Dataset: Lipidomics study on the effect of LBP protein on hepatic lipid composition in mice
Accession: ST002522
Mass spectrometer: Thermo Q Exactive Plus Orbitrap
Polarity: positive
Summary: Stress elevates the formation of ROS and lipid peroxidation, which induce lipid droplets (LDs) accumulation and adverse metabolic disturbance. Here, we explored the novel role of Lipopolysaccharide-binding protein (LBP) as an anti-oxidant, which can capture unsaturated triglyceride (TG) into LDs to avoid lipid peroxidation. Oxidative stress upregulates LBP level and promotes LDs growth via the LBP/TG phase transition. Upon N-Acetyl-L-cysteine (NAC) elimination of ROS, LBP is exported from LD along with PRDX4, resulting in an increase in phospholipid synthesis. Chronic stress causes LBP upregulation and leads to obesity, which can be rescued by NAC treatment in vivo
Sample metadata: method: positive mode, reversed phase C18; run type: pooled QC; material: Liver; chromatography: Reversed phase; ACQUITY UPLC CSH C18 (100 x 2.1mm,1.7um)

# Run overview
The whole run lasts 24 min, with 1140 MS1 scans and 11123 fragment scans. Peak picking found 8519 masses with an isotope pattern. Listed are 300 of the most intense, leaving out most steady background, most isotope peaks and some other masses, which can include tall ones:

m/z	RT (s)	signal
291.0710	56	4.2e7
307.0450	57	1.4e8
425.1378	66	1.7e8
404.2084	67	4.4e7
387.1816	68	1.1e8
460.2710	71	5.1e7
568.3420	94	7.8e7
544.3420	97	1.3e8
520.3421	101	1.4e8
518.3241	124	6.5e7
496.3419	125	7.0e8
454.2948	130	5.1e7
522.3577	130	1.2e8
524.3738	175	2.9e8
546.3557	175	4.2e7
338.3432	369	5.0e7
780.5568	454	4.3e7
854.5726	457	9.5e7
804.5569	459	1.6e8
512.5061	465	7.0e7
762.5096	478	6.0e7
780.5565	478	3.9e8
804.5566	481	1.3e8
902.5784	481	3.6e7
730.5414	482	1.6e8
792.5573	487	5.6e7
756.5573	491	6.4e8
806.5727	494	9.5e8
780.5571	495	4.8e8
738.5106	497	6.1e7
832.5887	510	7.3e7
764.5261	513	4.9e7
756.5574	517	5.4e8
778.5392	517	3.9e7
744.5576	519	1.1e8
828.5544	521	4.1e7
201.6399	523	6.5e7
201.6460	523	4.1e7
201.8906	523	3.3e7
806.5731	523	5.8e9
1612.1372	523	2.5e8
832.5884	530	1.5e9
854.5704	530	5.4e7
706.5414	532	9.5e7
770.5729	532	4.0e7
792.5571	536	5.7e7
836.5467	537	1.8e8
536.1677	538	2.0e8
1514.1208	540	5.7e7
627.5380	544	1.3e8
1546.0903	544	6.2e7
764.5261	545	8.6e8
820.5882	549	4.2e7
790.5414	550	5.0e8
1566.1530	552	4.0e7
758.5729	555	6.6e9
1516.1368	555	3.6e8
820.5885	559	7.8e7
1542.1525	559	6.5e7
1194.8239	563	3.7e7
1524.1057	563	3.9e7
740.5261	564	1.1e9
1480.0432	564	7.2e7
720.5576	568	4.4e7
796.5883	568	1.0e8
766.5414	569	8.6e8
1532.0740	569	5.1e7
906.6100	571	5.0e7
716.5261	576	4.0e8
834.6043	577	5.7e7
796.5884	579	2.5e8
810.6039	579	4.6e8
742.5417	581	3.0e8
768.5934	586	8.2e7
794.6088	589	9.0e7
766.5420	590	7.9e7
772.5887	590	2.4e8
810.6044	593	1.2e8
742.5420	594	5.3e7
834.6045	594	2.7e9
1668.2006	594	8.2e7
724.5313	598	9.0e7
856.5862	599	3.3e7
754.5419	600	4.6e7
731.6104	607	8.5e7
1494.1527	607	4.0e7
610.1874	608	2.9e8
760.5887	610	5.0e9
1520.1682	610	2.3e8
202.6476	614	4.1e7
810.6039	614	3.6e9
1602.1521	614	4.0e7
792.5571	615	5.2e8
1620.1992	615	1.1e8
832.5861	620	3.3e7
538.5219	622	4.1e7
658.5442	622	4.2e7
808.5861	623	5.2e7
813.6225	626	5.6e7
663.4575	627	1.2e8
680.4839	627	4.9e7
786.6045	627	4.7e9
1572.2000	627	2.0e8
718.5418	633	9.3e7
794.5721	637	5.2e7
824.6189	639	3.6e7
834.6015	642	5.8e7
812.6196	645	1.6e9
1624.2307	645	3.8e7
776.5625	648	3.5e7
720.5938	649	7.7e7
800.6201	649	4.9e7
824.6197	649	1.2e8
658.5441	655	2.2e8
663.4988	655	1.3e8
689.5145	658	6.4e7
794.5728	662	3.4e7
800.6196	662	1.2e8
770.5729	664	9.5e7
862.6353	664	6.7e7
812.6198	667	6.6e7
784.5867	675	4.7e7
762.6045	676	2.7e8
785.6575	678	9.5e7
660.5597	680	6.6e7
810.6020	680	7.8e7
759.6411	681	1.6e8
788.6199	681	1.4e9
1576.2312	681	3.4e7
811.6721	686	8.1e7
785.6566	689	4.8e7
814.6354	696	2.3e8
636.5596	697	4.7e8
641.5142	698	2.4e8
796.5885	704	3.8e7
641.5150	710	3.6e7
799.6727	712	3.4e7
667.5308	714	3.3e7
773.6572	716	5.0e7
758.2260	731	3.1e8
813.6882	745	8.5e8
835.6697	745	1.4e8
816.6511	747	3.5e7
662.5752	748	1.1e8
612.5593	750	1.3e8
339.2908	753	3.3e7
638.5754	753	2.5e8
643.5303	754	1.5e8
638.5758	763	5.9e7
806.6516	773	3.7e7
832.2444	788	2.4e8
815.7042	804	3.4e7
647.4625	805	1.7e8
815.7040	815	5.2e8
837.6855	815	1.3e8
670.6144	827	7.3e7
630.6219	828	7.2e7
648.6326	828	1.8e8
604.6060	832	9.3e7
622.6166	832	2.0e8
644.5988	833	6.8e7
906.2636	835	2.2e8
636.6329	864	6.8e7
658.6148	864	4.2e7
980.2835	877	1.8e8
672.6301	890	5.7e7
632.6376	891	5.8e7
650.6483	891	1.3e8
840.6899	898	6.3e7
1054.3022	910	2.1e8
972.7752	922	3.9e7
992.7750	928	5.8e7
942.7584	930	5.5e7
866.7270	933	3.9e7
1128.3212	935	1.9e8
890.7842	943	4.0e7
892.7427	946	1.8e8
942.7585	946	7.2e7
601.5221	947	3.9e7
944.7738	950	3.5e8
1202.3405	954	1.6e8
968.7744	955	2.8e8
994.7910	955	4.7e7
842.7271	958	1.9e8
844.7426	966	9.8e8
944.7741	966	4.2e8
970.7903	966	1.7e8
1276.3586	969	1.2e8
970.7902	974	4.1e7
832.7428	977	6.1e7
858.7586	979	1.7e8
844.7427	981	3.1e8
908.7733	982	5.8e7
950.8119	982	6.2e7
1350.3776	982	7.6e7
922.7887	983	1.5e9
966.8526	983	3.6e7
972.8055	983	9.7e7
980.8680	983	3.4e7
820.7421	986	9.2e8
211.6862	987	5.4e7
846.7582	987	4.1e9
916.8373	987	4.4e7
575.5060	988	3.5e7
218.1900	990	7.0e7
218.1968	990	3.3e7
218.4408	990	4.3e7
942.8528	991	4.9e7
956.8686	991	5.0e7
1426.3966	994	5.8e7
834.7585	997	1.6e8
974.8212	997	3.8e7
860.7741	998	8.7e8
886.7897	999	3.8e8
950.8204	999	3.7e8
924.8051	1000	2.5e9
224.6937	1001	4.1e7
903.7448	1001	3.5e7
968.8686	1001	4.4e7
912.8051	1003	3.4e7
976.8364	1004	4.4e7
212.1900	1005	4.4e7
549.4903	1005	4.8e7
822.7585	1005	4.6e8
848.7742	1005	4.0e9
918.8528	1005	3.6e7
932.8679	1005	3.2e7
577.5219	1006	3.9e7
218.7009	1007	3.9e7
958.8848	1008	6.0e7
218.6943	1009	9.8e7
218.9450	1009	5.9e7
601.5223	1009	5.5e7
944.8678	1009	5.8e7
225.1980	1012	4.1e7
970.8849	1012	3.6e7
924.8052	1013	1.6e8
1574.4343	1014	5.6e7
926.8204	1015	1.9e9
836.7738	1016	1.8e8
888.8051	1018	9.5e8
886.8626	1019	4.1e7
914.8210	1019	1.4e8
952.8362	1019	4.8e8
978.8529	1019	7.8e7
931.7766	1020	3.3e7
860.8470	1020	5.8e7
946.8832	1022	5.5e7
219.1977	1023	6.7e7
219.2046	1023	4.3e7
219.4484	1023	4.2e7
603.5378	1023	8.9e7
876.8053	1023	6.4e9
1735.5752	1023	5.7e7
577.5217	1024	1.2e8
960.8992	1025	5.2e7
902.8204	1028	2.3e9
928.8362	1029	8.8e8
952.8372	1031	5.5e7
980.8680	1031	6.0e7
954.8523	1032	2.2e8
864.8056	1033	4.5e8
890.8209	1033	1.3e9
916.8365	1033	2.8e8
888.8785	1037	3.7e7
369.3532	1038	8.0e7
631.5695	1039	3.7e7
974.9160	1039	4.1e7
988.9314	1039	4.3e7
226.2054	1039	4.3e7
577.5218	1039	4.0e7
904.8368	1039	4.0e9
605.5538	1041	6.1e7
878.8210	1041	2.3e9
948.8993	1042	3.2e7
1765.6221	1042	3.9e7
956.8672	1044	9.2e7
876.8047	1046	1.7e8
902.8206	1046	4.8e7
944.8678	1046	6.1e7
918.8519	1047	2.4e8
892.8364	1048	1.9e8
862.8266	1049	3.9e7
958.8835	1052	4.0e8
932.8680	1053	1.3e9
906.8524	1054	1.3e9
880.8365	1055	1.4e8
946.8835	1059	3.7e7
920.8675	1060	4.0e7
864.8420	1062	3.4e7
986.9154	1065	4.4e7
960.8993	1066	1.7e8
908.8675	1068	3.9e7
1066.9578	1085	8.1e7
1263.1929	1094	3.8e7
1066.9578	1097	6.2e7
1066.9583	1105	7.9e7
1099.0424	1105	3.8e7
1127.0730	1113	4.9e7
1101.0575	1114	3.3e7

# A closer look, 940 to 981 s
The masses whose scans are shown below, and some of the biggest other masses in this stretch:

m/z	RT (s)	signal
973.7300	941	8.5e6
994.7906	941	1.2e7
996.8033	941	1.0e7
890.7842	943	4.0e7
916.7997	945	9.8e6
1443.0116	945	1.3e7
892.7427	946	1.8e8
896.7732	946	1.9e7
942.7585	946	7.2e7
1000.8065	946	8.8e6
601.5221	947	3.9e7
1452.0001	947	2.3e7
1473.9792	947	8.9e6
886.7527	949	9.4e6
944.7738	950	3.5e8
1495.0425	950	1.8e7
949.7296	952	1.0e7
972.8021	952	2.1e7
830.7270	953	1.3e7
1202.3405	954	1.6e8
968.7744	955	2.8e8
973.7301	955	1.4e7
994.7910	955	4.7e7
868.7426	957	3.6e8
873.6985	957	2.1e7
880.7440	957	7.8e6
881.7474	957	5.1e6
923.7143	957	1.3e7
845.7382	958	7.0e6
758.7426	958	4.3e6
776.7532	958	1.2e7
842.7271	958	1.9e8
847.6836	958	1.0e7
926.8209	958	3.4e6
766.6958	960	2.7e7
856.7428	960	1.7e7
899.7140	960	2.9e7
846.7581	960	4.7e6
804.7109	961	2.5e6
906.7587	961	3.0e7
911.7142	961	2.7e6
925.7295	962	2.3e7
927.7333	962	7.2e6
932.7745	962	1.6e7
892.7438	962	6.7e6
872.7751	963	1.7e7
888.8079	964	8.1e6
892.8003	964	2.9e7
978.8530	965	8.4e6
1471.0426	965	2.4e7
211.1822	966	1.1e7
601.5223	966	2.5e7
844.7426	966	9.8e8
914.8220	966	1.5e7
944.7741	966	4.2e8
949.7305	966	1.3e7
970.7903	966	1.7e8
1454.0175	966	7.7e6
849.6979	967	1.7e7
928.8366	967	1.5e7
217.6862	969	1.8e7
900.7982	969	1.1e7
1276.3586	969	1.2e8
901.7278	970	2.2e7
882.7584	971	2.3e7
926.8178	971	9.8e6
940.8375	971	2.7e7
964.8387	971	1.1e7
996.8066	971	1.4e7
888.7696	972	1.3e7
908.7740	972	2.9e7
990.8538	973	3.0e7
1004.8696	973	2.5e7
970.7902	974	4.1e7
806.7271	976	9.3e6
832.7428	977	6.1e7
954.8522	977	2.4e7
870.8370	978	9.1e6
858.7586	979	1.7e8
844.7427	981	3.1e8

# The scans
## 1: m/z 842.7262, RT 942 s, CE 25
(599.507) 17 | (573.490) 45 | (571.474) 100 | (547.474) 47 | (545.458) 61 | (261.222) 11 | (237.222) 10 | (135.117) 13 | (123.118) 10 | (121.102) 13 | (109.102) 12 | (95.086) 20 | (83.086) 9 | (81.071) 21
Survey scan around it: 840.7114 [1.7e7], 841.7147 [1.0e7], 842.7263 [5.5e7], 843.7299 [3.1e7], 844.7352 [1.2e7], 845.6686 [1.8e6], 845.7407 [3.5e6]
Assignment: Lipid: TG 50:5 (C53H92O6, [M+NH4]+).
Peak assignments:
  81.071 = C6H9+
  83.086 = C6H11+
  95.086 = C7H11+
  109.102 = C8H13+
  121.102 = C9H13+
  123.118 = C9H15+
  135.117 = C10H15+
  599.507 = C39H67O4+

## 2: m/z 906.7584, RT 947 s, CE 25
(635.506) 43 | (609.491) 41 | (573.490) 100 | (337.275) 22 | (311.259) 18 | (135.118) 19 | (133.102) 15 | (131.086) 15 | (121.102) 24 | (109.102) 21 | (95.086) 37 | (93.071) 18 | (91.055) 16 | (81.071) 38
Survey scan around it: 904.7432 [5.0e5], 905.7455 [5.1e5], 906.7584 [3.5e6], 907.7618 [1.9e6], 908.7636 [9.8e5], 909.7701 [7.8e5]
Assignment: triacylglycerol; TG 55:8; C58H96O6; [M+NH4]+.
Peak assignments:
  81.071 = C6H9+
  91.055 = C7H7+
  93.071 = C7H9+
  95.086 = C7H11+
  109.102 = C8H13+
  121.102 = C9H13+
  131.086 = C10H11+
  133.102 = C10H13+
  135.118 = C10H15+
  337.275 = C21H37O3+
  573.490 = C37H65O4+
  609.491 = C40H65O4+
  635.506 = C42H67O4+

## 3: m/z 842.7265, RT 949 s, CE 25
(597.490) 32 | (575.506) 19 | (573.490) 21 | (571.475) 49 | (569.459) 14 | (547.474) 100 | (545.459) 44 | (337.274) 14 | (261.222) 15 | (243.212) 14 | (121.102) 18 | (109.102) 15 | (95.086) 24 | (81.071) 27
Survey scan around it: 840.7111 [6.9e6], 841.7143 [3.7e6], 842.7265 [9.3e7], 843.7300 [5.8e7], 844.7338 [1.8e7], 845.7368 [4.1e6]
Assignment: Level 3: TG 50:5 | C53H92O6 | [M+NH4]+.
Peak assignments:
  81.071 = C6H9+
  95.086 = C7H11+
  109.102 = C8H13+
  121.102 = C9H13+
  545.459 = C35H61O4+
  571.475 = C37H63O4+
  575.506 = C37H67O4+

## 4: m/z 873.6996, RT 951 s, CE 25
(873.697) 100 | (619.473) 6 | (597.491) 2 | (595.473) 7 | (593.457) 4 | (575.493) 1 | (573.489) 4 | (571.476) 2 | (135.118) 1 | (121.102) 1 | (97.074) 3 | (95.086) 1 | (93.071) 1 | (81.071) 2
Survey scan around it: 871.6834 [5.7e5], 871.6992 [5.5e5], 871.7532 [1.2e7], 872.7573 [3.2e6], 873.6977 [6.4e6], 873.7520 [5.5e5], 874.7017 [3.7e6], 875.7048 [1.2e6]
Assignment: C55H94NaO6+; most likely C55H94O6 as [M+Na]+. No structure assigned. (p = 0.86). Likely class: Glycerolipids. This scan alone may not settle the call.
Peak assignments:
  81.071 = C6H9+
  93.071 = C7H9+
  95.086 = C7H11+
  121.102 = C9H13+
  135.118 = C10H15+
  573.489 = C35H66NaO4+
  593.457 = C37H62NaO4+
  595.473 = C37H64NaO4+
  619.473 = C39H64NaO4+
  873.697 = precursor

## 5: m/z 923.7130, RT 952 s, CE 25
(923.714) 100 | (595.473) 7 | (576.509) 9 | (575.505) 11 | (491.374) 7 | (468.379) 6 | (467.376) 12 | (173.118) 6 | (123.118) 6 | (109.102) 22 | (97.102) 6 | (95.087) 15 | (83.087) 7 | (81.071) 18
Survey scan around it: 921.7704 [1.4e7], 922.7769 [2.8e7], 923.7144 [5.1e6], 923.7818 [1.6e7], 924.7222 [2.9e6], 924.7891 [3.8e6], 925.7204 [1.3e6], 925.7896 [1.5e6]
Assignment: C59H96NaO6+; most likely C59H96O6 as [M+Na]+. No structure assigned. (p = 0.87) Likely class: Glycerolipids. This scan alone may not settle the call. The spectrum may be mixed.
Peak assignments:
  81.071 = C6H9+
  83.087 = C6H11+
  95.087 = C7H11+
  97.102 = C7H13+
  109.102 = C8H13+
  123.118 = C9H15+
  173.118 = C9H17O3+
  491.374 = C28H52NaO5+
  575.505 = C35H68NaO4+
  595.473 = C37H64NaO4+
  923.714 = precursor

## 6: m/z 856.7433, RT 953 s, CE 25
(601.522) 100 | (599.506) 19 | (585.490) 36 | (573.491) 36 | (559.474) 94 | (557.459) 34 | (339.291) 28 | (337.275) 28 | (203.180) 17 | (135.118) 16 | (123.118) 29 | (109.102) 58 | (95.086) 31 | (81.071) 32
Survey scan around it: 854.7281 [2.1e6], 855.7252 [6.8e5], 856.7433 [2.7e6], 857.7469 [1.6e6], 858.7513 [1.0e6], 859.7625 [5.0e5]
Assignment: Lipid: TG 51:5 (C54H94O6, [M+NH4]+).
Peak assignments:
  81.071 = C6H9+
  95.086 = C7H11+
  109.102 = C8H13+
  123.118 = C9H15+
  135.118 = C10H15+
  203.180 = C15H23+
  339.291 = C21H39O3+
  557.459 = C36H61O4+
  573.491 = C37H65O4+
  585.490 = C38H65O4+
  599.506 = C39H67O4+
  601.522 = C39H69O4+

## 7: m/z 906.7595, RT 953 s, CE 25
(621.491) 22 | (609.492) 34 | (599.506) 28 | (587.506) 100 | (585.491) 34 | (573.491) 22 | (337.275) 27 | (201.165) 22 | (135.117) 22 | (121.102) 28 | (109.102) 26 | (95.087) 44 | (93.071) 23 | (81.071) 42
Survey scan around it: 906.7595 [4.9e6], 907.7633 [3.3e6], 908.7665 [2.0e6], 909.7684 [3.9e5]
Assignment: Level 3: TG 55:8 | C58H96O6 | [M+NH4]+.
Peak assignments:
  81.071 = C6H9+
  93.071 = C7H9+
  95.087 = C7H11+
  109.102 = C8H13+
  121.102 = C9H13+
  135.117 = C10H15+
  201.165 = C15H21+
  337.275 = C21H37O3+
  573.491 = C37H65O4+
  585.491 = C38H65O4+
  587.506 = C38H67O4+
  609.492 = C40H65O4+
  621.491 = C41H65O4+

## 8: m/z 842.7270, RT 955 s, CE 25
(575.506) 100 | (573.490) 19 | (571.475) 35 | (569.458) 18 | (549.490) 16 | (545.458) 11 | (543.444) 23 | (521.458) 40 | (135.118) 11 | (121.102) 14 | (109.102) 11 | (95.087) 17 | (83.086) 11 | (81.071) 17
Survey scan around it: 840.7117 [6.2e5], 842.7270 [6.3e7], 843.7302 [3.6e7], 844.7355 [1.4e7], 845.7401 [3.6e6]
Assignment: Lipid: TG 50:5 (C53H92O6, [M+NH4]+).
Peak assignments:
  81.071 = C6H9+
  83.086 = C6H11+
  95.087 = C7H11+
  109.102 = C8H13+
  121.102 = C9H13+
  135.118 = C10H15+
  543.444 = C35H59O4+
  549.490 = C35H65O4+
  571.475 = C37H63O4+

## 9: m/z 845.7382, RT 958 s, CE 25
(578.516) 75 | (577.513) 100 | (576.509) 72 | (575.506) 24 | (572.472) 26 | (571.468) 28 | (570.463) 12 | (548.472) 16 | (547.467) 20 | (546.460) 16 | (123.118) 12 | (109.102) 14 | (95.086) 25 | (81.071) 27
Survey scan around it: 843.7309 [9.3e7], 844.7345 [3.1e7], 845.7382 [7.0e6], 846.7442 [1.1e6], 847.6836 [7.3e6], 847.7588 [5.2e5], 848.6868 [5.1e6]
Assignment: Ion formula C52H97N2O6+; adduct and structure open. Another ion of the same compound would help confirm this. (p = 0.94).
Peak assignments:
  81.071 = C6H9+
  95.086 = C7H11+
  109.102 = C8H13+
  123.118 = C9H15+
  548.472 = C34H62NO4+
  572.472 = C36H62NO4+
  575.506 = C32H67N2O6+
  577.513 = C36H67NO4+•

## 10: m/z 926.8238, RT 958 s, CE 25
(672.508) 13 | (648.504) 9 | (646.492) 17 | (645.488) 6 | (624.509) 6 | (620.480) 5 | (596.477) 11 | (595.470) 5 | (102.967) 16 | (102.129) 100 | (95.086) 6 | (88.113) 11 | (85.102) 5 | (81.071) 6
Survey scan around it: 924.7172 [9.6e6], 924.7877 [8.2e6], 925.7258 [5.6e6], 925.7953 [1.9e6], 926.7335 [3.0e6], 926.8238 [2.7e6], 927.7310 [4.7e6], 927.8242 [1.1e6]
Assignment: Tentative composition C59H108NO6+. This scan alone may not settle the call. (p = 0.85) The spectrum may be mixed.
Peak assignments:
  81.071 = C6H9+
  85.102 = C6H13+
  95.086 = C7H11+

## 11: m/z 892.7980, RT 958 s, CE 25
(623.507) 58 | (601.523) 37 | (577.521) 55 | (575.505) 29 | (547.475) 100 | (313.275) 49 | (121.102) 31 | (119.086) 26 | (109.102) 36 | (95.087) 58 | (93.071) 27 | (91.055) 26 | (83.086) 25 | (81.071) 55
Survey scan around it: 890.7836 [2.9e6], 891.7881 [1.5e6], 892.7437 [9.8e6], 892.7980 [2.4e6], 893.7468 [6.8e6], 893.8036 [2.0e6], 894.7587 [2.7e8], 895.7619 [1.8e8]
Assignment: C55H106NO7+; most likely C55H102O7 as [M+NH4]+. No structure assigned. This scan alone may not settle the call. (p = 0.90) The spectrum may be mixed.
Peak assignments:
  81.071 = C6H9+
  83.086 = C6H11+
  91.055 = C7H7+
  93.071 = C7H9+
  95.087 = C7H11+
  109.102 = C8H13+
  119.086 = C9H11+
  121.102 = C9H13+
  313.275 = C19H37O3+
  547.475 = C35H63O4+

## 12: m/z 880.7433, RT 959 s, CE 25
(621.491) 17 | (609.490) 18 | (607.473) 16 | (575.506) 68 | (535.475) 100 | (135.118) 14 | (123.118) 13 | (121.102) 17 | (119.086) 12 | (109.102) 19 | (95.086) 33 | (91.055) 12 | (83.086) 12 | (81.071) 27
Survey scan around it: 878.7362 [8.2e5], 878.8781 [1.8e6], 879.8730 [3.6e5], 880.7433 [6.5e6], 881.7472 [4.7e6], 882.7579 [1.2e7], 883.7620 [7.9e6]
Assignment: Tentative composition C56H98NO6+. (p = 0.80).
Peak assignments:
  81.071 = C6H9+
  83.086 = C6H11+
  91.055 = C7H7+
  95.086 = C7H11+
  109.102 = C8H13+
  119.086 = C9H11+
  121.102 = C9H13+
  123.118 = C9H15+
  135.118 = C10H15+
  535.475 = C34H63O4+
  621.491 = C41H65O4+

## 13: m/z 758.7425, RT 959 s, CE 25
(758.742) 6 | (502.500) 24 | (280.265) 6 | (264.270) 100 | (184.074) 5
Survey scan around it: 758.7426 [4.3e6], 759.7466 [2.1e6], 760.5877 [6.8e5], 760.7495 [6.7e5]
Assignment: Tentative composition C50H96NO3+. Another ion of the same compound would help confirm this.

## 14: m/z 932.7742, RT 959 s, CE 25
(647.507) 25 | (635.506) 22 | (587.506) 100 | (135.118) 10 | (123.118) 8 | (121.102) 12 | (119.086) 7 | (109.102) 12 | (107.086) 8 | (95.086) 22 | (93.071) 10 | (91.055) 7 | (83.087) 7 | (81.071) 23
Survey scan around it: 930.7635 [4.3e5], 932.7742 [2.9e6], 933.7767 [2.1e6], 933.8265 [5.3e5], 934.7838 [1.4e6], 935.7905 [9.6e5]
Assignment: triacylglycerol; TG 57:9; C60H98O6; [M+NH4]+.
Peak assignments:
  81.071 = C6H9+
  83.087 = C6H11+
  91.055 = C7H7+
  93.071 = C7H9+
  95.086 = C7H11+
  107.086 = C8H11+
  109.102 = C8H13+
  119.086 = C9H11+
  121.102 = C9H13+
  123.118 = C9H15+
  135.118 = C10H15+
  647.507 = C43H67O4+

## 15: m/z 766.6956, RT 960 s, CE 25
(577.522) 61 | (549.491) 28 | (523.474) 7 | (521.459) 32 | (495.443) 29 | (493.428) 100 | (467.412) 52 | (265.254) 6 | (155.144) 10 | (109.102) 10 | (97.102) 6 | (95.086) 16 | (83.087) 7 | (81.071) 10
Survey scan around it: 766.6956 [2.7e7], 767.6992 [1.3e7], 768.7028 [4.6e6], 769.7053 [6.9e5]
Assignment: [M+NH4]+ of TG 44:1, C47H88O6 (rule-based lipid annotation). Only the total of carbons and double bonds is known.
Peak assignments:
  81.071 = C6H9+
  83.087 = C6H11+
  95.086 = C7H11+
  97.102 = C7H13+
  109.102 = C8H13+
  155.144 = C10H19O+
  265.254 = C18H33O+
  467.412 = C29H55O4+
  493.428 = C31H57O4+
  495.443 = C31H59O4+
  521.459 = C33H61O4+
  549.491 = C35H65O4+
  577.522 = C37H69O4+ (loss of C10H23NO2)

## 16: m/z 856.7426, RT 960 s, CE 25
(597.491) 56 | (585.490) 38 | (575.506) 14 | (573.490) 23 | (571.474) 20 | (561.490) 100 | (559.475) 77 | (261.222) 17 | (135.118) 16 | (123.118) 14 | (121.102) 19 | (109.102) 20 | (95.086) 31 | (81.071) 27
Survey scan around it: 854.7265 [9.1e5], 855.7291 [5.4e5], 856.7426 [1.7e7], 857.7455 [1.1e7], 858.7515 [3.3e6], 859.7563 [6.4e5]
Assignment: [M+NH4]+ of TG 51:5, C54H94O6 (rule-based lipid annotation).
Peak assignments:
  81.071 = C6H9+
  95.086 = C7H11+
  109.102 = C8H13+
  121.102 = C9H13+
  123.118 = C9H15+
  135.118 = C10H15+
  559.475 = C36H63O4+
  561.490 = C36H65O4+
  573.490 = C37H65O4+
  585.490 = C38H65O4+
  597.491 = C39H65O4+

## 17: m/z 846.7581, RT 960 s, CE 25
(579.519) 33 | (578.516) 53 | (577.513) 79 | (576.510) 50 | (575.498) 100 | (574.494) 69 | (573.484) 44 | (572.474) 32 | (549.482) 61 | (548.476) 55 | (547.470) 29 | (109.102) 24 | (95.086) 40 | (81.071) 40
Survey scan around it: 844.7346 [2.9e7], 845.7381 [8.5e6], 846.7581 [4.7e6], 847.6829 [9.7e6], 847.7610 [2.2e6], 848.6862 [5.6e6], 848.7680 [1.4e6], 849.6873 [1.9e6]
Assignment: Ion formula C53H100NO6+; adduct and structure open. (p = 0.99).
Peak assignments:
  81.071 = C6H9+
  95.086 = C7H11+
  109.102 = C8H13+
  549.482 = C34H63NO4+•
  575.498 = C36H65NO4+•
  577.513 = C36H67NO4+•

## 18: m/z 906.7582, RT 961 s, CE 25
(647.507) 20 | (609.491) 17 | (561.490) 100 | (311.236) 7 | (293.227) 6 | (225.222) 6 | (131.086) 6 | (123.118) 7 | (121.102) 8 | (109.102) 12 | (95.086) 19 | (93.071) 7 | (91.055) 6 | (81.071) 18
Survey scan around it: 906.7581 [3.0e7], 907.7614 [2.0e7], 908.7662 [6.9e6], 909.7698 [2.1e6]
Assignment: Lipid: TG 55:8 (C58H96O6, [M+NH4]+). Sum composition; the individual chains are not resolved.
Peak assignments:
  81.071 = C6H9+
  91.055 = C7H7+
  93.071 = C7H9+
  95.086 = C7H11+
  109.102 = C8H13+
  121.102 = C9H13+
  123.118 = C9H15+
  131.086 = C10H11+
  609.491 = C40H65O4+
  647.507 = C43H67O4+

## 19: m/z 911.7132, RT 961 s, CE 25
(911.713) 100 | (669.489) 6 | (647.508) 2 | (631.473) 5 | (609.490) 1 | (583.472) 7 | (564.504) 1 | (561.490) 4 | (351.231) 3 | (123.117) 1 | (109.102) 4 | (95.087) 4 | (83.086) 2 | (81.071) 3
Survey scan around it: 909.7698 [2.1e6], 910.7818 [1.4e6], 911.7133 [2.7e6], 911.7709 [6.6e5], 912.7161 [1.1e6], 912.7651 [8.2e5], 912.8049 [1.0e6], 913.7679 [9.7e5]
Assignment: This mass peaks at the same time as that of scan 2, and the two masses fit one molecule, C58H96O6, as [M+NH4]+ there and [M+Na]+ here. The ion is then C58H96NaO6+.
Peak assignments:
  81.071 = C6H9+
  83.086 = C6H11+
  95.087 = C7H11+
  109.102 = C8H13+
  123.117 = C9H15+
  583.472 = C36H64NaO4+
  631.473 = C40H64NaO4+
  669.489 = C43H66NaO4+
  911.713 = precursor

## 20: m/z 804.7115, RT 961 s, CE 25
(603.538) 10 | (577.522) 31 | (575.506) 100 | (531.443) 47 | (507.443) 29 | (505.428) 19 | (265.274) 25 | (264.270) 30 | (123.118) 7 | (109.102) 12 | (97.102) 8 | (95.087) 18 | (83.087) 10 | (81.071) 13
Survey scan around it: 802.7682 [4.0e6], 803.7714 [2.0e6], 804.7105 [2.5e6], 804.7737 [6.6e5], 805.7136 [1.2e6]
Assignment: Ion formula C50H94NO6+; adduct and structure open. (p = 0.99).
Peak assignments:
  81.071 = C6H9+
  83.087 = C6H11+
  95.087 = C7H11+
  97.102 = C7H13+
  109.102 = C8H13+
  123.118 = C9H15+
  264.270 = C18H34N+
  505.428 = C32H57O4+
  507.443 = C32H59O4+
  531.443 = C34H59O4+
  575.506 = C37H67O4+
  577.522 = C37H69O4+
  603.538 = C39H71O4+

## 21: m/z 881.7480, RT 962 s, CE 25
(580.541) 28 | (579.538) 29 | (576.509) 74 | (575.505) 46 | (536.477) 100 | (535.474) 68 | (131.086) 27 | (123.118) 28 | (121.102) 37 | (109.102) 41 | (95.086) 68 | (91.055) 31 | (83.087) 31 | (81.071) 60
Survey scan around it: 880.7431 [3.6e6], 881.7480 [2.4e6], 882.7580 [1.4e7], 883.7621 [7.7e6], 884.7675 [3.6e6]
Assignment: Fragments with one fitting formula: 131.086 C10H11+, 123.118 C9H15+, 121.102 C9H13+, 109.102 C8H13+, 95.086 C7H11+, 91.055 C7H7+, 83.087 C6H11+, 81.071 C6H9+. Commonly read as 91.055 (benzyl or tropylium), though other structures fit.

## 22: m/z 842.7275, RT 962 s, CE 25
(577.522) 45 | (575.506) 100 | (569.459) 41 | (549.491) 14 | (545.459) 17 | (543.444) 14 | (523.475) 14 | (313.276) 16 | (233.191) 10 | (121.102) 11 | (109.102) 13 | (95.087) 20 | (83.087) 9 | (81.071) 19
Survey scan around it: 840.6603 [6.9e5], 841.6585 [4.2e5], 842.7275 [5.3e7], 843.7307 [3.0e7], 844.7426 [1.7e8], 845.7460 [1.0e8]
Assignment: triacylglycerol; TG 50:5; C53H92O6; [M+NH4]+.
Peak assignments:
  81.071 = C6H9+
  83.087 = C6H11+
  95.087 = C7H11+
  109.102 = C8H13+
  121.102 = C9H13+
  313.276 = C19H37O3+
  523.475 = C33H63O4+
  543.444 = C35H59O4+
  545.459 = C35H61O4+
  549.491 = C35H65O4+
  569.459 = C37H61O4+
  575.506 = C37H67O4+
  577.522 = C37H69O4+

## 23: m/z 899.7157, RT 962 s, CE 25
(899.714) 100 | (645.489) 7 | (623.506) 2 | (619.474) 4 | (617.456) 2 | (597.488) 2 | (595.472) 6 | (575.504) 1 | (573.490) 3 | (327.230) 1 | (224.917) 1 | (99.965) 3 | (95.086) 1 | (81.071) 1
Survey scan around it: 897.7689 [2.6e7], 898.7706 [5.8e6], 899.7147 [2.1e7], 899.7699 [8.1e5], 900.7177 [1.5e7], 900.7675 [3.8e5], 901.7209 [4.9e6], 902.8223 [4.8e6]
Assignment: C57H96NaO6+; most likely C57H96O6 as [M+Na]+. No structure assigned. (p = 0.94).
Peak assignments:
  81.071 = C6H9+
  95.086 = C7H11+
  573.490 = C35H66NaO4+
  575.504 = C35H68NaO4+
  595.472 = C37H64NaO4+
  597.488 = C37H66NaO4+
  619.474 = C39H64NaO4+
  623.506 = C39H68NaO4+
  645.489 = C41H66NaO4+
  899.714 = precursor

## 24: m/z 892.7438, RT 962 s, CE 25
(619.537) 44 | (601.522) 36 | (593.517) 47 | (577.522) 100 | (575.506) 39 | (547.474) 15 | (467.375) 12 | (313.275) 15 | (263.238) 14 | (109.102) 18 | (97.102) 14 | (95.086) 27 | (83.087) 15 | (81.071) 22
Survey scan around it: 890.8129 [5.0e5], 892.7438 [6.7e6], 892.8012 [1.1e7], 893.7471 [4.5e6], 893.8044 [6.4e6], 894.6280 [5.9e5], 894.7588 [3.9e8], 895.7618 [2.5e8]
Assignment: Tentative composition C57H98NO6+. (p = 0.88) The spectrum may be mixed.
Peak assignments:
  81.071 = C6H9+
  83.087 = C6H11+
  95.086 = C7H11+
  97.102 = C7H13+
  109.102 = C8H13+
  263.238 = C18H31O+
  313.275 = C19H37O3+
  467.375 = C28H51O5+
  577.522 = C37H69O4+
  593.517 = C37H69O5+
  601.522 = C39H69O4+

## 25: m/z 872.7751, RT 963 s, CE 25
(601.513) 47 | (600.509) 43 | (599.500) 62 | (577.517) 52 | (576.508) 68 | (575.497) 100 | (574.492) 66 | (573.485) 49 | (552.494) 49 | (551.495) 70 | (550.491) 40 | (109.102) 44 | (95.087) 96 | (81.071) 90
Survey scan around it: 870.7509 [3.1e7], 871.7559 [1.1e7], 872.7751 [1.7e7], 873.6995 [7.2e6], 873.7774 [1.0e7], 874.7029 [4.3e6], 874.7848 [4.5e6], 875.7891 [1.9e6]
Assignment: Ion formula C55H102NO6+; adduct and structure open. (p = 0.97).
Peak assignments:
  81.071 = C6H9+
  95.087 = C7H11+
  109.102 = C8H13+
  552.494 = C38H64O2+•
  575.497 = C36H65NO4+•
  601.513 = C38H67NO4+•

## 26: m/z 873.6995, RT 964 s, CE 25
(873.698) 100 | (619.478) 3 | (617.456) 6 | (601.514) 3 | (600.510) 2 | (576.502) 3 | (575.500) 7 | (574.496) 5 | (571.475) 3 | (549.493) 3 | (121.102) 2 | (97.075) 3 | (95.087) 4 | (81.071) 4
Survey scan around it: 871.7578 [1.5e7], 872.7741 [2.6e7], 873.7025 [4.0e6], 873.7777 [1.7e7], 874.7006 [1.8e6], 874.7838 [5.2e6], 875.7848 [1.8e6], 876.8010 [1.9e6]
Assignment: Ion formula C55H94NaO6+; adduct and structure open. (p = 0.91) Likely class: Glycerolipids. This scan alone may not settle the call. The spectrum may be mixed.
Peak assignments:
  81.071 = C6H9+
  95.087 = C7H11+
  121.102 = C9H13+
  549.493 = C35H65O4+
  619.478 = C41H63O4+
  873.698 = precursor

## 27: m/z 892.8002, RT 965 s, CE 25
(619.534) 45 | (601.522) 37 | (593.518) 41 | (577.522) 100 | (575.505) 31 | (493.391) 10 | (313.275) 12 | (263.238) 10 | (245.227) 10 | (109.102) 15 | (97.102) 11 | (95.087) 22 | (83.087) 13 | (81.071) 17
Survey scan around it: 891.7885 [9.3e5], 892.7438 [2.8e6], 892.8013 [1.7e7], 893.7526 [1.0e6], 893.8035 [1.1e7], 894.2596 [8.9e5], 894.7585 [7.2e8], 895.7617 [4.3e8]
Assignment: Ion formula C55H106NO7+; adduct and structure open. (p = 0.97).
Peak assignments:
  81.071 = C6H9+
  83.087 = C6H11+
  95.087 = C7H11+
  97.102 = C7H13+
  109.102 = C8H13+
  245.227 = C18H29+
  313.275 = C19H37O3+
  493.391 = C30H53O5+
  577.522 = C37H69O4+
  593.518 = C37H69O5+
  619.534 = C39H71O5+

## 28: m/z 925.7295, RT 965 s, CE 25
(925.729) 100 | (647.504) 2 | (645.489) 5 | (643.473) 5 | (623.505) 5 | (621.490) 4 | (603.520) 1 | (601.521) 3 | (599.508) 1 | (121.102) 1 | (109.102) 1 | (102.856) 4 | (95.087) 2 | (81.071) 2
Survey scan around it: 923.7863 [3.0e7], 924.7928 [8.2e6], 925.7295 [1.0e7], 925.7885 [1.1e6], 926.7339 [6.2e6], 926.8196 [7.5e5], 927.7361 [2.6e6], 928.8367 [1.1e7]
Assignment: Tentative composition C59H98NaO6+.
Peak assignments:
  81.071 = C6H9+
  95.087 = C7H11+
  109.102 = C8H13+
  121.102 = C9H13+
  601.521 = C37H70NaO4+
  603.520 = C42H67O2+
  621.490 = C39H66NaO4+
  623.505 = C39H68NaO4+
  643.473 = C41H64NaO4+
  645.489 = C41H66NaO4+
  647.504 = C41H68NaO4+
  925.729 = precursor

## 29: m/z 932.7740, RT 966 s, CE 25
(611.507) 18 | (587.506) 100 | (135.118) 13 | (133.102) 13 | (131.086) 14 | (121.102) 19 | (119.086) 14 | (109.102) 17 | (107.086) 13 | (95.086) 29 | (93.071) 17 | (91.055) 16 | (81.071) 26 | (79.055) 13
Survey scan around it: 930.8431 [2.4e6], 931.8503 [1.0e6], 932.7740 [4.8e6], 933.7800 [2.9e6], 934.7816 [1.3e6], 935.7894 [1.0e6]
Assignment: Ion formula C60H102NO6+; adduct and structure open. (p = 0.99).
Peak assignments:
  79.055 = C6H7+
  81.071 = C6H9+
  91.055 = C7H7+
  93.071 = C7H9+
  95.086 = C7H11+
  107.086 = C8H11+
  109.102 = C8H13+
  119.086 = C9H11+
  121.102 = C9H13+
  131.086 = C10H11+
  133.102 = C10H13+
  135.118 = C10H15+
  587.506 = C38H67O4+
  611.507 = C40H67O4+

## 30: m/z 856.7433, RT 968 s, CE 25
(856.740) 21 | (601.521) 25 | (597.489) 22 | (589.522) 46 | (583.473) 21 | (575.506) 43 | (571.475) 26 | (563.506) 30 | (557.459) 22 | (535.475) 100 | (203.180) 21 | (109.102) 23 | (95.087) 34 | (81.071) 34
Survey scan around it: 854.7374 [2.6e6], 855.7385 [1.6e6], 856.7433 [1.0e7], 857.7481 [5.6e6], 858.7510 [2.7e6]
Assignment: [M+NH4]+ of TG 51:5, C54H94O6 (rule-based lipid annotation). Sum composition; the individual chains are not resolved.
Peak assignments:
  81.071 = C6H9+
  95.087 = C7H11+
  109.102 = C8H13+
  203.180 = C15H23+
  535.475 = C34H63O4+
  563.506 = C36H67O4+
  575.506 = C37H67O4+
  589.522 = C38H69O4+
  856.740 = precursor

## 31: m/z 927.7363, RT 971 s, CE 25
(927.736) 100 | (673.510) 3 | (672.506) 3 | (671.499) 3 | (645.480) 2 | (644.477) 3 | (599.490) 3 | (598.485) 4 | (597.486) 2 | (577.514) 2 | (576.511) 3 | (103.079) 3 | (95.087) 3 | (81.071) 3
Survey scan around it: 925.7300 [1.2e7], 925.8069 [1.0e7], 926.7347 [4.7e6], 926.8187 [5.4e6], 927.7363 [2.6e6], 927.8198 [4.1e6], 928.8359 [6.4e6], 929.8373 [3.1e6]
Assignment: Tentative composition C59H98NaO6+. The selected precursor is its M+2 isotope peak. The spectrum may be mixed.

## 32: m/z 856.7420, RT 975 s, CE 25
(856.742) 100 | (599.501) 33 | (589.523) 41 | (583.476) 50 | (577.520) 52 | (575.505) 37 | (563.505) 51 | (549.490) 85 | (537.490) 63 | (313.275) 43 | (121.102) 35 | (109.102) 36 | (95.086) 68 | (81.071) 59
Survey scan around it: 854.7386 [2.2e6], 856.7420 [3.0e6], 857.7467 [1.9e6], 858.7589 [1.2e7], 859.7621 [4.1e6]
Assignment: Level 3: TG 51:5 | C54H94O6 | [M+NH4]+.
Peak assignments:
  81.071 = C6H9+
  95.086 = C7H11+
  109.102 = C8H13+
  121.102 = C9H13+
  313.275 = C19H37O3+
  537.490 = C34H65O4+
  583.476 = C38H63O4+
  589.523 = C38H69O4+
  856.742 = precursor

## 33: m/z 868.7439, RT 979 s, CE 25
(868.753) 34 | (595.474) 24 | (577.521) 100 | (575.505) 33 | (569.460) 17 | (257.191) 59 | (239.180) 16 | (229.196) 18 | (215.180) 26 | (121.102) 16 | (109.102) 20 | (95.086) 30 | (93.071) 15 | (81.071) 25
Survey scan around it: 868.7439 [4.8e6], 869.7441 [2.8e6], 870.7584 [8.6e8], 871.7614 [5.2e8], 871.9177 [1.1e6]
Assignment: This mass peaks at the same time as that of scan 4, and together they fit one molecule, C55H94O6, as [M+Na]+ there and [M+NH4]+ here. triacylglycerol; TG 52:6; C55H94O6; [M+NH4]+.
Peak assignments:
  81.071 = C6H9+
  93.071 = C7H9+
  95.086 = C7H11+
  109.102 = C8H13+
  121.102 = C9H13+
  215.180 = C16H23+
  229.196 = C17H25+
  239.180 = C18H23+
  569.460 = C37H61O4+
  868.753 = precursor

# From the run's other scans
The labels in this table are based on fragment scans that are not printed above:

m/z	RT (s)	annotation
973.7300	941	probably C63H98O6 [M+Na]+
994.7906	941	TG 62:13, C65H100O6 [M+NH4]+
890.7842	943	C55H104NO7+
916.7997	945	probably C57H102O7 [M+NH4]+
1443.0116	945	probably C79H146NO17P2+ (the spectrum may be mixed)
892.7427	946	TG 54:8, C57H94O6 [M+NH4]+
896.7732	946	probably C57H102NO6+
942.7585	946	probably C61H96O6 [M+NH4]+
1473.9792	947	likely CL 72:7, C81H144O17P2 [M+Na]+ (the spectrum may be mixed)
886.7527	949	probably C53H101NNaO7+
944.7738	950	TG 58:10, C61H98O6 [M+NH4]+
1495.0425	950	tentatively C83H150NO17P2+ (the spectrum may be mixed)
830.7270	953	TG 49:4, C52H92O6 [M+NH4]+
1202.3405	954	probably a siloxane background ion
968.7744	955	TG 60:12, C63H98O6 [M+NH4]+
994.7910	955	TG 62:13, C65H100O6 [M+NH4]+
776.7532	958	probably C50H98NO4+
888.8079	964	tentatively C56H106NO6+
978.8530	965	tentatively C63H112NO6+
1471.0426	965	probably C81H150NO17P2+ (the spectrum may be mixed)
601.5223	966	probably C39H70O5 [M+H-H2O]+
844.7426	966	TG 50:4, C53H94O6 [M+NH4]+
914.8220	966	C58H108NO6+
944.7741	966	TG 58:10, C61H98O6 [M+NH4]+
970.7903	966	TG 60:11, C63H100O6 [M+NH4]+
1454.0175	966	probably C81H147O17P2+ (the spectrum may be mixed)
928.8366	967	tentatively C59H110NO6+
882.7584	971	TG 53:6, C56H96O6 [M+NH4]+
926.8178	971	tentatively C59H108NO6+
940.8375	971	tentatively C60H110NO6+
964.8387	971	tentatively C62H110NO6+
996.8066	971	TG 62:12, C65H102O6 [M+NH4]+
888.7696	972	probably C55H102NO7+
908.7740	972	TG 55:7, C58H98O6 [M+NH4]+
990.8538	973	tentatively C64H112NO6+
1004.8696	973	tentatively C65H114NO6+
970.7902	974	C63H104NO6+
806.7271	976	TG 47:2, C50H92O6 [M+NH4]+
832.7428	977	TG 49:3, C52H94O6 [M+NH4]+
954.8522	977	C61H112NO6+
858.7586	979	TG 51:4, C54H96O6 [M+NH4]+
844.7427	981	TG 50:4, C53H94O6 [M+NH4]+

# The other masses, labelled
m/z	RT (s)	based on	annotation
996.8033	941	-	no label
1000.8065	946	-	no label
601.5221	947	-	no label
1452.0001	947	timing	probably [M+H]+ of the molecule that gives 1473.9792 (likely CL 72:7)
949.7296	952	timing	probably [M+Na]+ of the molecule that gives 944.7738 (TG 58:10)
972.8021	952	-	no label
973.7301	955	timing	probably [M+Na]+ of the molecule that gives 968.7744 (TG 60:12)
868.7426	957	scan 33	TG 52:6, C55H94O6 [M+NH4]+
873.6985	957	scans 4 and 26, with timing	probably [M+Na]+ of the molecule that gives 868.7426 (TG 52:6)
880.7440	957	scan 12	tentatively C56H98NO6+
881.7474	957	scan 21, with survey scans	probably an isotope peak of 880.7440
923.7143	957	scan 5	probably C59H96O6 [M+Na]+ (the spectrum may be mixed)
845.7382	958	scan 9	probably C52H97N2O6+
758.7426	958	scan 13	tentatively C50H96NO3+
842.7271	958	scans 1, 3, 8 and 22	TG 50:5, C53H92O6 [M+NH4]+
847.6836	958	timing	probably [M+Na]+ of the molecule that gives 842.7271 (TG 50:5)
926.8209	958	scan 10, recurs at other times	tentatively C59H108NO6+ (the spectrum may be mixed) (perhaps background, or a peak's tail)
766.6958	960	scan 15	TG 44:1, C47H88O6 [M+NH4]+
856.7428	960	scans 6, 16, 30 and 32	TG 51:5, C54H94O6 [M+NH4]+
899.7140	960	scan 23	probably C57H96O6 [M+Na]+
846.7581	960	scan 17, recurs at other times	C53H100NO6+ (perhaps background, or a peak's tail)
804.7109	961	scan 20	C50H94NO6+
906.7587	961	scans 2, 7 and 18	TG 55:8, C58H96O6 [M+NH4]+
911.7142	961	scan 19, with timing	probably [M+Na]+ of the molecule that gives 906.7587 (TG 55:8)
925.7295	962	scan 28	tentatively C59H98NaO6+
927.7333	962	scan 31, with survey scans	probably an isotope peak of 925.7295
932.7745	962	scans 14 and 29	TG 57:9, C60H98O6 [M+NH4]+
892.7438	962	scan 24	tentatively C57H98NO6+ (the spectrum may be mixed)
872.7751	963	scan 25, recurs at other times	C55H102NO6+ (perhaps background, or a peak's tail)
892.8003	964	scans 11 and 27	probably C55H102O7 [M+NH4]+ (the spectrum may be mixed)
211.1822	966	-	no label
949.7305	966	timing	probably [M+Na]+ of the molecule that gives 944.7741 (TG 58:10)
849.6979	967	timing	probably [M+Na]+ of the molecule that gives 844.7426 (TG 50:4)
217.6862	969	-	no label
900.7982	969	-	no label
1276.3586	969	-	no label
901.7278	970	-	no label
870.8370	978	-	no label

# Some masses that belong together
- At 947 s, 2 masses probably come from one molecule, likely CL 72:7 (C81H144O17P2): 1473.9792 [M+Na]+ and 1452.0001 [M+H]+.
- At 950 s, 2 masses probably come from one molecule, TG 58:10 (C61H98O6): 944.7738 [M+NH4]+ and 949.7296 [M+Na]+.
- At 955 s, 2 masses probably come from one molecule, TG 60:12 (C63H98O6): 968.7744 [M+NH4]+ and 973.7301 [M+Na]+.
- At 957 s, 2 masses probably come from one molecule, TG 52:6 (C55H94O6): 868.7426 [M+NH4]+ and 873.6985 [M+Na]+.
- At 958 s, 2 masses probably come from one molecule, TG 50:5 (C53H92O6): 842.7271 [M+NH4]+ and 847.6836 [M+Na]+.
- At 961 s, 2 masses probably come from one molecule, TG 55:8 (C58H96O6): 906.7587 [M+NH4]+ and 911.7142 [M+Na]+.
- At 966 s, 2 masses probably come from one molecule, TG 50:4 (C53H94O6): 844.7426 [M+NH4]+ and 849.6979 [M+Na]+.
- At 966 s, 2 masses probably come from one molecule, TG 58:10 (C61H98O6): 944.7741 [M+NH4]+ and 949.7305 [M+Na]+.